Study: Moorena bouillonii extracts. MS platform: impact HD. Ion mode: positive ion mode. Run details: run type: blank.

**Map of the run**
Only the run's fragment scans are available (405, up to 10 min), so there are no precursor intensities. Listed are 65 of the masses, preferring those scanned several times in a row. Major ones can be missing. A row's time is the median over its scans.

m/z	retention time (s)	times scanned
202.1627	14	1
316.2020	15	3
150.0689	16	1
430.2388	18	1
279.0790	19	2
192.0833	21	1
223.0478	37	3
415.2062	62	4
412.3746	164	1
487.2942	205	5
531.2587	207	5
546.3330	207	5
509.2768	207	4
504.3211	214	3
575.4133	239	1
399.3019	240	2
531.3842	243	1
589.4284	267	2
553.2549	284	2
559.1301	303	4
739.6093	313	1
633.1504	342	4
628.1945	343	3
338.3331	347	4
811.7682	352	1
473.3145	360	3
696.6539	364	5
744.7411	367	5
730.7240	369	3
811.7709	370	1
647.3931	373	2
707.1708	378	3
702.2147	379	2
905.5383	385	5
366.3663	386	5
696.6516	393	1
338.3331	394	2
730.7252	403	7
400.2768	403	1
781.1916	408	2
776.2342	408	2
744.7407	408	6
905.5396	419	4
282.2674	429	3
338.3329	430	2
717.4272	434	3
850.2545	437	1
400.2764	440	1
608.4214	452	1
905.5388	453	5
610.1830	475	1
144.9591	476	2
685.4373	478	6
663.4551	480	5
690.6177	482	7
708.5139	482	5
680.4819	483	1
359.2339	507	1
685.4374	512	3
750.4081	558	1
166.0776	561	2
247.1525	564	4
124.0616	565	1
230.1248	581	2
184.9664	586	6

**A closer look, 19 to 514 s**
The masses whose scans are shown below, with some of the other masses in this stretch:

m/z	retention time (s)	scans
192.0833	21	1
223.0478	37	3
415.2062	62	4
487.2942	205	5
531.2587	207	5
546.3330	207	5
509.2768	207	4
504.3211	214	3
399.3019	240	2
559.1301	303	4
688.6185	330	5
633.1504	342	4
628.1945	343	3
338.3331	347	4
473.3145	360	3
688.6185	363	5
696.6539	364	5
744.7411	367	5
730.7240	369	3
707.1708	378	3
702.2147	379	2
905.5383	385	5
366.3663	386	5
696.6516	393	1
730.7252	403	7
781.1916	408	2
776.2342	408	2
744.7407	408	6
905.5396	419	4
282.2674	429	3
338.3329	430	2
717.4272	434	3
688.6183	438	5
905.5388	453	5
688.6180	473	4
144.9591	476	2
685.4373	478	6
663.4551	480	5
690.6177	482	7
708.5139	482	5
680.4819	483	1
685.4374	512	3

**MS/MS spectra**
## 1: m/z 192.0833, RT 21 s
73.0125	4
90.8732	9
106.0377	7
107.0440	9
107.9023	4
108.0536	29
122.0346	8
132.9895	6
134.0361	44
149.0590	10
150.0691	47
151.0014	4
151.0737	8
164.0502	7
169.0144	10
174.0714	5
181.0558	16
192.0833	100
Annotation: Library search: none. Formula: undetermined. Mass differences fit H2O to 174.0714.

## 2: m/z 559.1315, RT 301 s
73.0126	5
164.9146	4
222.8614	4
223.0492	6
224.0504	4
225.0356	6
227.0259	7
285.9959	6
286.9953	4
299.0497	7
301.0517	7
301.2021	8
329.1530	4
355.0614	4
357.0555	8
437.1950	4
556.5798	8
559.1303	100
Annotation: Ion formula probably C26H25ClN6NaO3S+. A better scan would help confirm this. (p = 0.62)

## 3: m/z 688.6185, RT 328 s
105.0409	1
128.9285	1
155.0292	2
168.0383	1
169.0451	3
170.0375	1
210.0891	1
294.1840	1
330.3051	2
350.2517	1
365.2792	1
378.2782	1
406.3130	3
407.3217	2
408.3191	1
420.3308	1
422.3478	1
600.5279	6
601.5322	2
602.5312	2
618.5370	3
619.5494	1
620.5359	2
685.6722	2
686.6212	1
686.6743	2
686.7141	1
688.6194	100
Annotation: Reads as inorganic or metal-containing ion. A better scan would help confirm this. (p = 0.78)

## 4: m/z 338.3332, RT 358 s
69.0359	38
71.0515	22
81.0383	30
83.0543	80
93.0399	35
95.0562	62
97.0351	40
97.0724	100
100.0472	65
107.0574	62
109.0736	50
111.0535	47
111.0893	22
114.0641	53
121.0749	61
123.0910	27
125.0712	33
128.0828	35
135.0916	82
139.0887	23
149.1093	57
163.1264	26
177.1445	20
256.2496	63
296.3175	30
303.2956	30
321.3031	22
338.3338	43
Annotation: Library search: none. Formula: undetermined. Mass differences fit H2O + NH3 to 303.2956. Fragments with one fitting formula: 135.0916 C8H11N2+, 125.0712 C6H9N2O+.

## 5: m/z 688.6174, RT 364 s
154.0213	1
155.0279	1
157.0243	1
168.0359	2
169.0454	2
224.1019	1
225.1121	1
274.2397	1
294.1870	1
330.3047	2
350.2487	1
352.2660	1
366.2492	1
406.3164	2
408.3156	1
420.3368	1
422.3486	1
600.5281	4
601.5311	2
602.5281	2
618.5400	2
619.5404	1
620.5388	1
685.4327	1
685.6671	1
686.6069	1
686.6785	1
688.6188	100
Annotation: Reads as inorganic or metal-containing ion. A better scan would help confirm this. (p = 0.73)

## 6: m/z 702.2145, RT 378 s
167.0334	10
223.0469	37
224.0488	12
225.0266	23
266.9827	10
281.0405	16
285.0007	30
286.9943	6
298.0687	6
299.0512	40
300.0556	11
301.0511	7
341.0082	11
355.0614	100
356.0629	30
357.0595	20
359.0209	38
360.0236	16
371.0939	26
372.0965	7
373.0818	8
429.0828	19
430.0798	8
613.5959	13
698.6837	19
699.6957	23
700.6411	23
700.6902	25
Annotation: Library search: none. Formula candidates: C32H36N3O15+ 0.12.

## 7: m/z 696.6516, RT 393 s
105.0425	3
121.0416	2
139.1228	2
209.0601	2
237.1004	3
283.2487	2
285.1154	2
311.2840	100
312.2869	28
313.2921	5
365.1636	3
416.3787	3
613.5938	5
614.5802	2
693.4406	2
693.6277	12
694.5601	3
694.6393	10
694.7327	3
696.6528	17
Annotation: Ion formula probably C43H86NO5+. A better scan would help confirm this.

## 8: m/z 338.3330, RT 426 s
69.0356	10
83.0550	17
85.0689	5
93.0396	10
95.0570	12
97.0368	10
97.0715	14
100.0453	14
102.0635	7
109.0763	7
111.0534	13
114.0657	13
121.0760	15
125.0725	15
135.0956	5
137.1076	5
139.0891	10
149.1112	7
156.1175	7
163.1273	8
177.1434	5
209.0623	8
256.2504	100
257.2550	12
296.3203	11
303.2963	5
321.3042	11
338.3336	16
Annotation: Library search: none. Formula: undetermined. Fragments with one fitting formula: 137.1076 C8H13N2+, 121.0760 C7H9N2+, 114.0657 C4H8N3O+, 109.0763 C6H9N2+.

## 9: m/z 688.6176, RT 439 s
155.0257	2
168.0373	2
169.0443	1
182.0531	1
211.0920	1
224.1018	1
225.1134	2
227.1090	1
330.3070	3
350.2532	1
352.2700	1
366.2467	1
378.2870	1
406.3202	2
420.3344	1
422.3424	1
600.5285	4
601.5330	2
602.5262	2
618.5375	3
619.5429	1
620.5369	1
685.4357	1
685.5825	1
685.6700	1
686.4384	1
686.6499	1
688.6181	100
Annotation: Reads as inorganic or metal-containing ion. A better scan would help confirm this. (p = 0.72)

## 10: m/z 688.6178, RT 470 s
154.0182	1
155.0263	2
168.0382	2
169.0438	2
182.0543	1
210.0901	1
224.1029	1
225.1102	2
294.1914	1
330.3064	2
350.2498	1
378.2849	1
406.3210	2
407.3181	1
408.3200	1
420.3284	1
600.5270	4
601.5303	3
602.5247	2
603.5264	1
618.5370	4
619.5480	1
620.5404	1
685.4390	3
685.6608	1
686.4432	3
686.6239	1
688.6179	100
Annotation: Reads as inorganic or metal-containing ion. A better scan would help confirm this. (p = 0.75)

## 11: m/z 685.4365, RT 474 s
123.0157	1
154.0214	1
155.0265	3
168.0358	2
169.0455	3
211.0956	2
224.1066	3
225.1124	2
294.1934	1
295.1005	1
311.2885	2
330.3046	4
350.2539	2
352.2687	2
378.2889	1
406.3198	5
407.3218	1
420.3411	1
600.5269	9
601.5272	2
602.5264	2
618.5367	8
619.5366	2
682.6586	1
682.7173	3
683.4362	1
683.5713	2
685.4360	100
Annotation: Ion formula C42H63NaO4P+; adduct and structure open. This ion alone may not settle the call.

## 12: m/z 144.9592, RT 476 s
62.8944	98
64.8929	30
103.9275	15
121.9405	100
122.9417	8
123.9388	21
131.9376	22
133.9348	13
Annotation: Reads as inorganic or metal-containing ion. (p = 0.80)

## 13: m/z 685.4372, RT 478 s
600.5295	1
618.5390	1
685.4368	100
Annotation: Ion formula C42H63NaO4P+; adduct and structure open. This ion alone may not settle the call.

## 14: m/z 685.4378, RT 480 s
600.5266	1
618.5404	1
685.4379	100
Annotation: Ion formula C42H63NaO4P+; adduct and structure open. This ion alone may not settle the call.

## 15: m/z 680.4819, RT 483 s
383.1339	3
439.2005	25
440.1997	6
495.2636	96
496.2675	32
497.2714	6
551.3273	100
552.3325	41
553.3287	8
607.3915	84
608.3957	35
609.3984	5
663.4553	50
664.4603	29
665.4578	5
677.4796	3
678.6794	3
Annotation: [M+NH4]+ of C42H63O4P, probably Tris(2,4-di-tert-butylphenyl)phosphate, CC(C)(C)c1ccc(OP(=O)(Oc2ccc(C(C)(C)C)cc2C(C)(C)C)Oc2ccc(C(C)(C)C)cc2C(C)(C)C)c(C(C)(C)C)c1. (p = 0.80). Likely class: Organic phosphoric acids and derivatives.
Peak formulas, by exact mass: m/z 440.1997 C25H31NO4P+ | m/z 551.3273 C34H48O4P+ loss of C8H19N | m/z 607.3915 C38H56O4P+ loss of C4H11N | m/z 663.4553 C42H64O4P+ loss of NH3 | m/z 664.4603 C42H65O4P+•
Candidates for C42H63O4P [M+NH4]+, with the chance of each: 0.80 Tris(2,4-di-tert-butylphenyl)phosphate, CC(C)(C)c1ccc(OP(=O)(Oc2ccc(C(C)(C)C)cc2C(C)(C)C)Oc2ccc(C(C)(C)C)cc2C(C)(C)C)c(C(C)(C)C)c1 | 0.20 other

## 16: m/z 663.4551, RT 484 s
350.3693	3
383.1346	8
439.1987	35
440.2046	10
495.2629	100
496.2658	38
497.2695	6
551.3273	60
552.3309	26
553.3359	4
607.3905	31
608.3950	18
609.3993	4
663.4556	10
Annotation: Elutes with scan 15, and together they fit one molecule, C42H63O4P, as [M+NH4]+ there and [M+H]+ here. Putatively Tris(2,4-di-tert-butylphenyl)phosphate (C42H63O4P, [M+H]+): CC(C)(C)c1ccc(OP(=O)(Oc2ccc(C(C)(C)C)cc2C(C)(C)C)Oc2ccc(C(C)(C)C)cc2C(C)(C)C)c(C(C)(C)C)c1.
Peak formulas, by exact mass: m/z 551.3273 C34H48O4P+ loss of C8H16 | m/z 607.3905 C38H56O4P+ loss of C4H8 | m/z 663.4556 precursor

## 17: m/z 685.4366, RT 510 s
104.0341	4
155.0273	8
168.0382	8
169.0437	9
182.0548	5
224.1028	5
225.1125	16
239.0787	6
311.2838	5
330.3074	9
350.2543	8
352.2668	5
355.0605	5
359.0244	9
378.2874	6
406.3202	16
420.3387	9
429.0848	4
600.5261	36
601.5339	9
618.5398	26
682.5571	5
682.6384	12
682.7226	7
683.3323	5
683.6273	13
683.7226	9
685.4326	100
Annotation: Ion formula C42H63NaO4P+; adduct and structure open. This ion alone may not settle the call.

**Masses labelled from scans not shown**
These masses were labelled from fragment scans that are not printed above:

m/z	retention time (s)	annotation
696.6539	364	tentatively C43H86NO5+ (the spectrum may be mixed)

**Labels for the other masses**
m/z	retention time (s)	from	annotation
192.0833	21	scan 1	unknown
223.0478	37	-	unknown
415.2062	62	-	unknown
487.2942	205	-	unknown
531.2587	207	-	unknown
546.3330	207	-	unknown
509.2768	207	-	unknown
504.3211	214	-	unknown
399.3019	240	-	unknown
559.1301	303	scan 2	tentatively C26H25ClN6NaO3S+
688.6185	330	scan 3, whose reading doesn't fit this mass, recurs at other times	unknown (perhaps background, or a peak's tail)
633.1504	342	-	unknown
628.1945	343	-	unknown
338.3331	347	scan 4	unknown
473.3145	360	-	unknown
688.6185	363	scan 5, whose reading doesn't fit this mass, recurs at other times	unknown (perhaps background, or a peak's tail)
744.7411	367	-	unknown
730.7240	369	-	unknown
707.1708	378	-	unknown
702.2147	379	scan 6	unknown
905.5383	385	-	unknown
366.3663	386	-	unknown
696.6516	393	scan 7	tentatively C43H86NO5+
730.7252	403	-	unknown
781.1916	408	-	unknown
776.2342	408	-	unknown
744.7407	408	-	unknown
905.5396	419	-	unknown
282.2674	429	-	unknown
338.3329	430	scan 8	unknown
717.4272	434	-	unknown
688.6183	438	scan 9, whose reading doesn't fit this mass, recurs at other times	unknown (perhaps background, or a peak's tail)
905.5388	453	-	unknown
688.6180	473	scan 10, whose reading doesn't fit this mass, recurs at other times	unknown (perhaps background, or a peak's tail)
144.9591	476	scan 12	probably an inorganic or metal-containing ion
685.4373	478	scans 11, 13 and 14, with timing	probably [M+Na]+ of the molecule that gives 663.4551 (putatively Tris(2,4-di-tert-butylphenyl)phosphate), usually a lab contaminant
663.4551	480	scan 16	putatively Tris(2,4-di-tert-butylphenyl)phosphate, C42H63O4P [M+H]+, usually a lab contaminant
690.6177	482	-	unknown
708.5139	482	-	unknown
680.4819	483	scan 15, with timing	probably [M+NH4]+ of the molecule that gives 663.4551 (putatively Tris(2,4-di-tert-butylphenyl)phosphate), usually a lab contaminant
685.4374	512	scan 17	probably C42H63NaO4P+

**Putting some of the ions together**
- At 480 s, 3 masses probably come from one molecule, putatively Tris(2,4-di-tert-butylphenyl)phosphate (C42H63O4P), usually a lab contaminant: 663.4551 [M+H]+, 685.4373 [M+Na]+ and 680.4819 [M+NH4]+.